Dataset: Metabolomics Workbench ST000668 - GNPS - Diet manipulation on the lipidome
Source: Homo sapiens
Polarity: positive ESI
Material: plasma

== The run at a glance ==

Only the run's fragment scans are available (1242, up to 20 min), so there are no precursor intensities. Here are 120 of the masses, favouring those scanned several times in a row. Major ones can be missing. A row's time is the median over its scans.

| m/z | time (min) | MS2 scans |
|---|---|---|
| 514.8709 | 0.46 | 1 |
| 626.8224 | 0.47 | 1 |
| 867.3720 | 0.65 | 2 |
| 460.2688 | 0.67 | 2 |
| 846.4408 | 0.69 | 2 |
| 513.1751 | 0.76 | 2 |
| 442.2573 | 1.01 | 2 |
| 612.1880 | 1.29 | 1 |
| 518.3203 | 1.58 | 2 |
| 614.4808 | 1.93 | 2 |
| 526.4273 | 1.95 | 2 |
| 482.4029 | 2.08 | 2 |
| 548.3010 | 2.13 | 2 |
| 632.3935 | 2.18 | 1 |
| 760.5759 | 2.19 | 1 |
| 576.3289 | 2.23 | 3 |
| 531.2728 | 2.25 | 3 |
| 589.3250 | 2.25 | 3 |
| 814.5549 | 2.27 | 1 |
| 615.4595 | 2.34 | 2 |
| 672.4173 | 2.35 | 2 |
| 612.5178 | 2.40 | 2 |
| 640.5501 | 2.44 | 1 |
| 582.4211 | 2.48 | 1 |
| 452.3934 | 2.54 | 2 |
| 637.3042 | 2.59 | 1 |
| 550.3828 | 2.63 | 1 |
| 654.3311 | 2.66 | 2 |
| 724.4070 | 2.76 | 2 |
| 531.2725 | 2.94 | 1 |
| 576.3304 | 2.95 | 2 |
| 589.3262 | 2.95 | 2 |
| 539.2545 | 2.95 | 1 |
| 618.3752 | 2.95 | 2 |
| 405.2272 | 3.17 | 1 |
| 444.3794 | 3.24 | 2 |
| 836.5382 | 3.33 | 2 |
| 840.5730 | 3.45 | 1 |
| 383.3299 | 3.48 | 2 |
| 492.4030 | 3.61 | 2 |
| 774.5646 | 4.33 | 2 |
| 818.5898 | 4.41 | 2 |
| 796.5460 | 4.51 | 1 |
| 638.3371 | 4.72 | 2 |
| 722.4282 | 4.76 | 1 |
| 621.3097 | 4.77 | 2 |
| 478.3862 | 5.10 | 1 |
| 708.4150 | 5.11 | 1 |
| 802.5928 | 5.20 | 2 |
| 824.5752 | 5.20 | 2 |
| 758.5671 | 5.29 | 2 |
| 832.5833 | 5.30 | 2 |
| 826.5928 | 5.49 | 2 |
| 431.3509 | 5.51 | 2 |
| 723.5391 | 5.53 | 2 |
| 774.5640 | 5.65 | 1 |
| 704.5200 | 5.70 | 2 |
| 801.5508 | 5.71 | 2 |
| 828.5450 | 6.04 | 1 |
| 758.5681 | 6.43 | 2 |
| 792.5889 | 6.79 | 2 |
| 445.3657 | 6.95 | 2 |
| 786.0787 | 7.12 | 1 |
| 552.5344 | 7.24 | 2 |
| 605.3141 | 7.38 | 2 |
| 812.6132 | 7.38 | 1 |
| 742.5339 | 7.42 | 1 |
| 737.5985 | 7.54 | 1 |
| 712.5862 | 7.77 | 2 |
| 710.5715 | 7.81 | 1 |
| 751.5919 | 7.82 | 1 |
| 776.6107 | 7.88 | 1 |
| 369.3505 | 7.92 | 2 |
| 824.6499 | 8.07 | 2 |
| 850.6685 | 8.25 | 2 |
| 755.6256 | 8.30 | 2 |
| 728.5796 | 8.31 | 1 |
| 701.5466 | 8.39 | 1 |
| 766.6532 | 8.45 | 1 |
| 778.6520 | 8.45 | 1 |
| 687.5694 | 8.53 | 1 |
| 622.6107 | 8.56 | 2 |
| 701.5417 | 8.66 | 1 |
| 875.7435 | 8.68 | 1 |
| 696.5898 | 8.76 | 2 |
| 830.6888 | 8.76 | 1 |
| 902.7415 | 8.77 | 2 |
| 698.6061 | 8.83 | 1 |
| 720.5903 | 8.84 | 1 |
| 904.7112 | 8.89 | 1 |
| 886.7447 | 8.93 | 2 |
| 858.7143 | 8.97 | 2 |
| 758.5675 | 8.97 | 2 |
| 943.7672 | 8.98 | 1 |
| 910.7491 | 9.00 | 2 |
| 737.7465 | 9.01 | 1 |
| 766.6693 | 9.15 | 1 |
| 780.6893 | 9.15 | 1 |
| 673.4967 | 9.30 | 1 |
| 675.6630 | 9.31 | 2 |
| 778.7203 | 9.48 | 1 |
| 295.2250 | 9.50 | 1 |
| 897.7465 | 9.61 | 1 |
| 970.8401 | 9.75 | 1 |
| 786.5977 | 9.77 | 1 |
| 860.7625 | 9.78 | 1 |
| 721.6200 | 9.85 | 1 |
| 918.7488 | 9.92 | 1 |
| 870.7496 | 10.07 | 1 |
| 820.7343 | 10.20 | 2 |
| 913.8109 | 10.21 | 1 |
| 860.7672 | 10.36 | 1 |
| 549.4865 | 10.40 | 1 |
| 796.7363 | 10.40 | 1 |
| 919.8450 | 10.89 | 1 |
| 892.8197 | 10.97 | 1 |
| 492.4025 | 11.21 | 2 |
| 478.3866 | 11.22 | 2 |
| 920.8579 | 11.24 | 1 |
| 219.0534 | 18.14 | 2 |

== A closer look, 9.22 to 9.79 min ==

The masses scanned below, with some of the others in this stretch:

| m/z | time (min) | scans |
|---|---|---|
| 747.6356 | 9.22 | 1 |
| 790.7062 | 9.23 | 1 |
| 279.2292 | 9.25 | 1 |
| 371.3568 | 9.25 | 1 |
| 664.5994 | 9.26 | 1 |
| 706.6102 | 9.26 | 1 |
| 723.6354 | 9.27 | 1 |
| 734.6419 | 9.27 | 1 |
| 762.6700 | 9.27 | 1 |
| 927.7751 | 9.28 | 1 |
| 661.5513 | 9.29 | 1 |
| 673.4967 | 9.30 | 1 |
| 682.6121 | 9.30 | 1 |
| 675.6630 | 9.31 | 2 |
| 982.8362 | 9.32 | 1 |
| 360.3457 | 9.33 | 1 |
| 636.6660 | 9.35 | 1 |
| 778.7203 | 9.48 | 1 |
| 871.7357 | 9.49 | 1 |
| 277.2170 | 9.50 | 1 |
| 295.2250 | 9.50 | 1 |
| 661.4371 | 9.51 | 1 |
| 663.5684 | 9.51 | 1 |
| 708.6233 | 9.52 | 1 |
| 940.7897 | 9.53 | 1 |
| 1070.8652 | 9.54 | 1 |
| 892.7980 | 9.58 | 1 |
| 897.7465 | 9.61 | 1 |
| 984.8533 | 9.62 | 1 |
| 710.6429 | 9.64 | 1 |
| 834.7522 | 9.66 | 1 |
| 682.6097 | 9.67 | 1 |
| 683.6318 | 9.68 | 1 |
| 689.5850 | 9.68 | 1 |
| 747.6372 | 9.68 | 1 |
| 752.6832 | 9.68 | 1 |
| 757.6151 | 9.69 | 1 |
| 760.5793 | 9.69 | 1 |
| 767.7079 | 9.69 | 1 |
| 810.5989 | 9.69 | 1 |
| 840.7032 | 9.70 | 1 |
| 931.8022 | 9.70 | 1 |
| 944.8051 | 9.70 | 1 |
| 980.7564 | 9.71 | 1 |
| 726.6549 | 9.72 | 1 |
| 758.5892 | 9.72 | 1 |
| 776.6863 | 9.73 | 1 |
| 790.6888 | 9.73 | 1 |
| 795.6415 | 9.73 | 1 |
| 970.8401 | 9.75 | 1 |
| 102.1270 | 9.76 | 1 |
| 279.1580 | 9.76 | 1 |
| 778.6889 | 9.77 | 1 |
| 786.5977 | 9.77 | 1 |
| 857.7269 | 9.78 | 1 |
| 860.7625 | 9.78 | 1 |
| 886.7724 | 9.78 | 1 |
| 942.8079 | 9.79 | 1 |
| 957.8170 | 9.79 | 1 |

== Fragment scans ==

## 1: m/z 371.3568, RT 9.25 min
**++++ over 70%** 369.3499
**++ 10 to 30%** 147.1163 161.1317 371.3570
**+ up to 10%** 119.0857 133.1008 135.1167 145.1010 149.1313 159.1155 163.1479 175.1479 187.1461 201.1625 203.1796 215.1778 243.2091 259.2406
Fragments with one fitting formula: 161.1317 C12H17+, 147.1163 C11H15+. No confident formula. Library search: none.

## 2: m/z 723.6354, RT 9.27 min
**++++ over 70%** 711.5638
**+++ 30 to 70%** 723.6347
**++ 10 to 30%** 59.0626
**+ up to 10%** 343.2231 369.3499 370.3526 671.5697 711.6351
Ion formula probably C47H83N2O3+. This ion alone may not settle the call. Much of the strong signal is not assigned to this ion.

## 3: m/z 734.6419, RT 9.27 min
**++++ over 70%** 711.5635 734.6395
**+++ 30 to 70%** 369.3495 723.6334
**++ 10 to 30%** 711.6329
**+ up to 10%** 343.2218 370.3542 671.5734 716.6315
Ion formula probably C49H84NO3+. A better scan would help confirm this. Much of the strong signal is not assigned to this ion.

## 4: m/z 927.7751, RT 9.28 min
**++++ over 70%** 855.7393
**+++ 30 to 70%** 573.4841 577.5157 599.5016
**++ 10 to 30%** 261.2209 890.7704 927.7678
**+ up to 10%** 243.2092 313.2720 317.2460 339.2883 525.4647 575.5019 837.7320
Ion formula probably C57H103N2O7+. This ion alone may not settle the call.
Peak formulas, by exact mass: 261.2209 = C18H29O+; 855.7393 = C55H99O6+ loss of C2H4N2O; 927.7678 = C57H103N2O7+ precursor

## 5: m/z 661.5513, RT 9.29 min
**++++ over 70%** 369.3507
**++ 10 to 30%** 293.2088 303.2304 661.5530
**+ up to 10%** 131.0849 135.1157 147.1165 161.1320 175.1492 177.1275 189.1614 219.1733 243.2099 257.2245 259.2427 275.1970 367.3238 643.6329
Fragments with one fitting formula: 161.1320 C12H17+. Candidate ion formulas, none certain: C40H73N2O5+ 0.13. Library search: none.

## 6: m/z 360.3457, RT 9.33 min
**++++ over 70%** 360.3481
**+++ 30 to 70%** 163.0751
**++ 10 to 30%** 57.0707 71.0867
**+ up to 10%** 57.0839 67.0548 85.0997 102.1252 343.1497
Fragments with one fitting formula: 67.0548 C5H7+, 57.0707 C4H9+. No confident formula. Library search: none.

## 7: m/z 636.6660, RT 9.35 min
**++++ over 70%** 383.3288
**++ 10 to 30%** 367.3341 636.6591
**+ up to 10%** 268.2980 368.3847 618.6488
Ion formula probably C42H86NO2+. A better scan would help confirm this. Much of the strong signal is not assigned to this ion.

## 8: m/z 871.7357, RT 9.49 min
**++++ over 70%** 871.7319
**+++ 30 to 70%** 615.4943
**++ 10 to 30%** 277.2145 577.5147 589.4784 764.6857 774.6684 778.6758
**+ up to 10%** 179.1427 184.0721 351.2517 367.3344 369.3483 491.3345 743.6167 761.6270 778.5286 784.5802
Ion formula probably C55H99O7+. This ion alone may not settle the call.
Peak formulas, by exact mass: 179.1427 = C12H19O+; 277.2145 = C18H29O2+; 491.3345 = C29H47O6+; 577.5147 = C37H69O4+; 589.4784 = C37H65O5+; 615.4943 = C39H67O5+; 743.6167 = C47H83O6+; 774.6684 = C49H90O6+•; 778.6758 = C52H90O4+•; 871.7319 = C55H99O7+ precursor

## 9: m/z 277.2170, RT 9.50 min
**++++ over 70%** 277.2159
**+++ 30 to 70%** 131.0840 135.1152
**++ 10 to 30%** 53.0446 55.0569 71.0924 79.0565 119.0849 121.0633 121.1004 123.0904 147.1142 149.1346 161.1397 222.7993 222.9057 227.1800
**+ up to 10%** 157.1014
Ion formula probably C18H29O2+. Much of the strong signal is not assigned to this ion.

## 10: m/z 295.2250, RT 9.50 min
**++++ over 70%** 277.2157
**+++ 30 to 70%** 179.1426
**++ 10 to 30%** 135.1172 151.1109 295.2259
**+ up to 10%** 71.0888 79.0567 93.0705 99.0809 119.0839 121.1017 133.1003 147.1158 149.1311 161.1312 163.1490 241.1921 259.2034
Composition C18H31O3+; not identified further.
Peak formulas, by exact mass: 93.0705 = C7H9+; 121.1017 = C9H13+; 133.1003 = C10H13+; 135.1172 = C10H15+; 147.1158 = C11H15+; 149.1311 = C11H17+; 151.1109 = C10H15O+; 161.1312 = C12H17+; 163.1490 = C12H19+; 179.1426 = C12H19O+; 259.2034 = C18H27O+ loss of 2 H2O; 277.2157 = C18H29O2+ loss of H2O; 295.2259 = C18H31O3+ precursor

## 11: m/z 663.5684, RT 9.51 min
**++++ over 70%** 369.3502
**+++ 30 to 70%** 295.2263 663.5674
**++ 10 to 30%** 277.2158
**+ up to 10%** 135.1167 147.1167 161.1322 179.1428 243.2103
Ion C45H75O3+, likely [M+H]+ of C45H74O3; structure open. Class: Steroids and steroid derivatives.
Peak formulas, by exact mass: 277.2158 = C18H29O2+; 295.2263 = C18H31O3+; 369.3502 = C27H45+; 663.5674 = C45H75O3+ precursor
Candidates for C45H74O3 [M+H]+, with the chance of each: CCCCCc1oc(CCCCCCC(=O)OC2CCC3(C)C(=CCC4C3CCC3(C)C(C(C)CCCC(C)C)CCC43)C2)c(C)c1C: 14%; none of these: 86%

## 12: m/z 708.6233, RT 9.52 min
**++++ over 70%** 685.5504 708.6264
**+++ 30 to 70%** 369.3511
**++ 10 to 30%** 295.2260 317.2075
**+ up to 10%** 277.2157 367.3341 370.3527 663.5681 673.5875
Ion C47H82NO3+, likely [M+NH4]+ of C47H78O3; structure open.

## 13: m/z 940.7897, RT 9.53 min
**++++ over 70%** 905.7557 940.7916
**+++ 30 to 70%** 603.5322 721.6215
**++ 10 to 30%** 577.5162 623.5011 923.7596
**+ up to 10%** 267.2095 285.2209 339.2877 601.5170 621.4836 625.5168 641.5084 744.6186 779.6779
Ion formula probably C59H106NO7+. Class: Glycerolipids.
Peak formulas, by exact mass: 285.2209 = C20H29O+; 577.5162 = C37H69O4+; 601.5170 = C39H69O4+; 603.5322 = C39H71O4+; 623.5011 = C41H67O4+; 625.5168 = C41H69O4+; 721.6215 = C44H83NO6+•; 779.6779 = C48H91O7+; 905.7557 = C59H101O6+ loss of H2O + NH3; 940.7916 = C59H106NO7+ precursor

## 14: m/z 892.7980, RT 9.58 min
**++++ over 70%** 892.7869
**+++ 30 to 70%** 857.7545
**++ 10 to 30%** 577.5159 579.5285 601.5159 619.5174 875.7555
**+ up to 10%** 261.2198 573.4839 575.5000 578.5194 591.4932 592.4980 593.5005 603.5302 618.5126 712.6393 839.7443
Tentatively CCCCCC=CCC=CCCCCCCCC(=O)OCC(CO)OC(=O)CCCCCC(CCCCCCCCCCC)OC(=O)CCCCCCCCCCCCCCC or a related isomer (C55H102O7, [M+NH4]+).
Peak formulas, by exact mass: 261.2198 = C18H29O+; 575.5000 = C37H67O4+; 577.5159 = C37H69O4+; 591.4932 = C37H67O5+; 593.5005 = C36H67NO5+•; 603.5302 = C39H71O4+; 619.5174 = C38H69NO5+•; 712.6393 = C43H86NO6+; 839.7443 = C55H99O5+ loss of 2 H2O + NH3; 857.7545 = C55H101O6+ loss of H2O + NH3; 892.7869 = C55H106NO7+ precursor

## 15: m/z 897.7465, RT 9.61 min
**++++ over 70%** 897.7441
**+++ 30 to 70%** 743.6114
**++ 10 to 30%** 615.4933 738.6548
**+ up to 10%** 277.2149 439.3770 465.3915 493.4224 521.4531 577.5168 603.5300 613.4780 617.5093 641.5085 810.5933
Comes out with scan 14, and the two masses fit one molecule, C55H102O7, as [M+NH4]+ there and [M+Na]+ here. Tentatively CCCCCC=CCC=CCCCCCCCC(=O)OCC(CO)OC(=O)CCCCCC(CCCCCCCCCCC)OC(=O)CCCCCCCCCCCCCCC or a related isomer (C55H102O7, [M+Na]+). This ion alone may not settle the call.
Peak formulas, by exact mass: 613.4780 = C37H66NaO5+; 897.7441 = C55H102NaO7+ precursor

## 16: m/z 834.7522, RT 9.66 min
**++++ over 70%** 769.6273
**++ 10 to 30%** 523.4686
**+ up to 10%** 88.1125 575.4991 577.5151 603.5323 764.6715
Ion formula probably C52H100NO6+. Much of the strong signal is not assigned to this ion.

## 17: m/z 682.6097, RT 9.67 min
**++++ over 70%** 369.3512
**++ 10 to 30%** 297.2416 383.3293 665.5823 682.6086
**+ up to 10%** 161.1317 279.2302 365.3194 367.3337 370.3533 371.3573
[M+NH4]+ of CE 18:2;O, C45H76O3.
Peak formulas, by exact mass: 279.2302 = C18H31O2+; 297.2416 = C18H33O3+; 367.3337 = C27H43+; 369.3512 = C27H45+; 383.3293 = C27H43O+; 665.5823 = C45H77O3+ loss of NH3; 682.6086 = C45H80NO3+ precursor

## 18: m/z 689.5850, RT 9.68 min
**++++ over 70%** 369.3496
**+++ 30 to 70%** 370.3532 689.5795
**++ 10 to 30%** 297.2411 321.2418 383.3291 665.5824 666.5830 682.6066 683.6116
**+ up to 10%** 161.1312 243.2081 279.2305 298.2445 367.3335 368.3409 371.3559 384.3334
Ion C47H77O3+, likely [M+H]+ of C47H76O3; structure open. Class: Steroids and steroid derivatives.
Peak formulas, by exact mass: 297.2411 = C18H33O3+; 321.2418 = C20H33O3+; 367.3335 = C27H43+; 369.3496 = C27H45+; 383.3291 = C27H43O+; 689.5795 = C47H77O3+ precursor
Candidates for C47H76O3 [M+H]+, with the chance of each: CC=Cc1oc(CCCCCCCCCCC(=O)OC2CCC3(C)C(=CCC4C3CCC3(C)C(C(C)CCCC(C)C)CCC43)C2)c(C)c1C: 15%; CCCc1oc(C=CCCCCCCCCC(=O)OC2CCC3(C)C(=CCC4C3CCC3(C)C(C(C)CCCC(C)C)CCC43)C2)c(C)c1C: 5%; none of these: 80%

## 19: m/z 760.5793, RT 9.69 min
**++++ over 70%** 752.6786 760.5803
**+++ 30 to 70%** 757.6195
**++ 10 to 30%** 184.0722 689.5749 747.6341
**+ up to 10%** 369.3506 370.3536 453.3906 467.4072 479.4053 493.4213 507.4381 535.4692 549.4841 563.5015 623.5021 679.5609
Ion formula probably C42H83NO8P+. Much of the strong signal is not assigned to this ion.

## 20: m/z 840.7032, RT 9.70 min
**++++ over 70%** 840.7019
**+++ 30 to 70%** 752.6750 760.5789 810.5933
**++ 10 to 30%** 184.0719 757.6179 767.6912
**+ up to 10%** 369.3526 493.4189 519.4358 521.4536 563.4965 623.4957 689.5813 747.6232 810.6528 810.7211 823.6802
Ion formula probably C53H94NO6+. Class: Glycerolipids.
Peak formulas, by exact mass: 369.3526 = C27H45+; 519.4358 = C33H59O4+; 521.4536 = C33H61O4+; 747.6232 = C50H83O4+; 752.6750 = C46H90NO6+ loss of C7H4; 757.6179 = C47H83NO6+•; 767.6912 = C51H91O4+ loss of C2H3NO2; 810.6528 = C51H88NO6+ loss of C2H6; 823.6802 = C53H91O6+ loss of NH3; 840.7019 = C53H94NO6+ precursor

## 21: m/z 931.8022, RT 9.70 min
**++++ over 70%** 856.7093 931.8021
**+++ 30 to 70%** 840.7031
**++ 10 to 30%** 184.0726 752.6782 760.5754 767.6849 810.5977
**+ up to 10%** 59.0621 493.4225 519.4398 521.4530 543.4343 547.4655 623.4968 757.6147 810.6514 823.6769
Ion formula probably C57H107N2O7+. This ion alone may not settle the call.
Peak formulas, by exact mass: 519.4398 = C33H59O4+; 752.6782 = C46H90NO6+; 856.7093 = C54H96O7+•; 931.8021 = C57H107N2O7+ precursor

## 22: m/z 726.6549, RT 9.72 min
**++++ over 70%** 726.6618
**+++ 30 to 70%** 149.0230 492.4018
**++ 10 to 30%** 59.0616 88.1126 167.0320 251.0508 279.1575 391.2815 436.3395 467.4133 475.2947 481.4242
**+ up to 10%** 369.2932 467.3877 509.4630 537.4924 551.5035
Ion formula probably C44H88NO6+.

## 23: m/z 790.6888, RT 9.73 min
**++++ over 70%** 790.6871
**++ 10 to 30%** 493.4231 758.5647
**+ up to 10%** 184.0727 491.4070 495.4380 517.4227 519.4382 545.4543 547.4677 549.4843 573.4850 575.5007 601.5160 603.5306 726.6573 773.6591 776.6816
triacylglycerol; TG 46:3; C49H88O6; [M+NH4]+.
Peak formulas, by exact mass: 491.4070 = C31H55O4+; 493.4231 = C31H57O4+; 495.4380 = C31H59O4+; 517.4227 = C33H57O4+; 519.4382 = C33H59O4+; 545.4543 = C35H61O4+; 547.4677 = C35H63O4+; 549.4843 = C35H65O4+; 573.4850 = C37H65O4+; 575.5007 = C37H67O4+; 601.5160 = C39H69O4+; 603.5306 = C39H71O4+; 726.6573 = C44H88NO6+ loss of C5H4; 773.6591 = C49H89O6+ loss of NH3; 790.6871 = C49H92NO6+ precursor

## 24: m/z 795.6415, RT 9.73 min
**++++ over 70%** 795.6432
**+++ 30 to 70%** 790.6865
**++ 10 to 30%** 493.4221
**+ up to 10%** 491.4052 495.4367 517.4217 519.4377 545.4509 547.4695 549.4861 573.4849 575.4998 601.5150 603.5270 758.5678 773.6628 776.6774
Appears at about the same time as scan 23, and together they fit one molecule, C49H88O6, as [M+NH4]+ there and [M+Na]+ here. The ion is then C49H88NaO6+.

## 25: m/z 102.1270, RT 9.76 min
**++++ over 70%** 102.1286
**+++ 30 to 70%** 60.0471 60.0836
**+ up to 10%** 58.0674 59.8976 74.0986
Ion formula probably C6H16N+.

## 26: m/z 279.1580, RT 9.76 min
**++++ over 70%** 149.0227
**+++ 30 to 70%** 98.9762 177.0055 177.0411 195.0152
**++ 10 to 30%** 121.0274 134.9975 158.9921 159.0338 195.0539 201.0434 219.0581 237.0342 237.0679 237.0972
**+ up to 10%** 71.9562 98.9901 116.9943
Ion C16H23O4+, likely [M+H]+ of C16H22O4; structure open. Much of the strong signal is not assigned to this ion.

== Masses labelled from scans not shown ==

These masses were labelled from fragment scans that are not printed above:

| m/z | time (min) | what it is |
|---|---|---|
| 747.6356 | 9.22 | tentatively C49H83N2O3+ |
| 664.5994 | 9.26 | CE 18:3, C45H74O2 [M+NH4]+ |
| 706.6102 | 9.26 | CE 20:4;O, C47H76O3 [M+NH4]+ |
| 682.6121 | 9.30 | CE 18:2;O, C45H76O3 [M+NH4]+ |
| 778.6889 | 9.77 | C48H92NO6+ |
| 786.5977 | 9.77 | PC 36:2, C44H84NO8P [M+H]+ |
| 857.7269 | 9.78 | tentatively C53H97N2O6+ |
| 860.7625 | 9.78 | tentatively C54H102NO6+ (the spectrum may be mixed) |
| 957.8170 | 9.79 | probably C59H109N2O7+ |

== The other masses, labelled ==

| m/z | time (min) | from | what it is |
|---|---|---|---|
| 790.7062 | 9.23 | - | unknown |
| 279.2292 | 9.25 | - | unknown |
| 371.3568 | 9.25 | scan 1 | unknown |
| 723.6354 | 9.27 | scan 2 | tentatively C47H83N2O3+ (the spectrum may be mixed) |
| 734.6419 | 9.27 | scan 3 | tentatively C49H84NO3+ (the spectrum may be mixed) |
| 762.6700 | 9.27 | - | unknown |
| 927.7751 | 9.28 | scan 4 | tentatively C57H103N2O7+ |
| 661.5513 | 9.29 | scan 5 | unknown |
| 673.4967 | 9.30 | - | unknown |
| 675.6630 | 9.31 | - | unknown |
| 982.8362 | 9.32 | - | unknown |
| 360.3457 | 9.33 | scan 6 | unknown |
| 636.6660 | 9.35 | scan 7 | tentatively C42H86NO2+ (the spectrum may be mixed) |
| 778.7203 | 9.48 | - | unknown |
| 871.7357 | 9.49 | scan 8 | tentatively C55H99O7+ |
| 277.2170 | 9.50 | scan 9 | tentatively C18H29O2+ (the spectrum may be mixed) |
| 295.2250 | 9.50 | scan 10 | C18H31O3+ |
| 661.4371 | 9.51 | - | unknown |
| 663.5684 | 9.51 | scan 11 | probably C45H74O3 [M+H]+ |
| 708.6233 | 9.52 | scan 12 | probably C47H78O3 [M+NH4]+ |
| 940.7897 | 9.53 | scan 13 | tentatively C59H106NO7+ |
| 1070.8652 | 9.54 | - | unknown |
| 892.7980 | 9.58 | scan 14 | tentatively CCCCCC=CCC=CCCCCCCCC(=O)OCC(CO)OC(=O)CCCCCC(CCCCCCCCCCC)OC(=O)CCCCCCCCCCCCCCC or an isomer, C55H102O7 [M+NH4]+ |
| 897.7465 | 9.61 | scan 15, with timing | probably [M+Na]+ of the molecule that gives 892.7980 (C55H102O7) |
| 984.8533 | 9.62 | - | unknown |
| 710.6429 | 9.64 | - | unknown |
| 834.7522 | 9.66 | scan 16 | tentatively C52H100NO6+ (the spectrum may be mixed) |
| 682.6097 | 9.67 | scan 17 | CE 18:2;O, C45H76O3 [M+NH4]+ |
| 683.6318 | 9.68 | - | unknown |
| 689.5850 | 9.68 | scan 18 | probably C47H76O3 [M+H]+ |
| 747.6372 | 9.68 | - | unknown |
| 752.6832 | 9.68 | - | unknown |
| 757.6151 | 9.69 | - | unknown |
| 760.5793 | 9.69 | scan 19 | tentatively C42H83NO8P+ (the spectrum may be mixed) |
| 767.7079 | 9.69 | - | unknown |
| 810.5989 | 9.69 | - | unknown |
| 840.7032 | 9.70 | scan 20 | tentatively C53H94NO6+ |
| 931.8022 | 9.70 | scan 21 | tentatively C57H107N2O7+ |
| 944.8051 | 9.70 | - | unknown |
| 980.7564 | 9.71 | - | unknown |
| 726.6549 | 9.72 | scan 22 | tentatively C44H88NO6+ |
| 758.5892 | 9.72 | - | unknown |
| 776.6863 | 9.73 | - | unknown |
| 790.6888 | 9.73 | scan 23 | TG 46:3, C49H88O6 [M+NH4]+ |
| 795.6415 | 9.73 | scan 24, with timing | probably [M+Na]+ of the molecule that gives 790.6888 (TG 46:3) |
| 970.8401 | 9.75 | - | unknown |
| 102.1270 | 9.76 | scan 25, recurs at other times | tentatively C6H16N+ (perhaps background, or a peak's tail) |
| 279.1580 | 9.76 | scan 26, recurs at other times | probably C16H22O4 [M+H]+ (the spectrum may be mixed) (perhaps background, or a peak's tail) |
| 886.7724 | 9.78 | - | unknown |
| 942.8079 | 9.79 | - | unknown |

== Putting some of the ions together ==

- At 9.58 min, 2 masses probably come from one molecule, tentatively CCCCCC=CCC=CCCCCCCCC(=O)OCC(CO)OC(=O)CCCCCC(CCCCCCCCCCC)OC(=O)CCCCCCCCCCCCCCC or an isomer (C55H102O7): 892.7980 [M+NH4]+ and 897.7465 [M+Na]+.
- At 9.73 min, 2 masses probably come from one molecule, TG 46:3 (C49H88O6): 790.6888 [M+NH4]+ and 795.6415 [M+Na]+.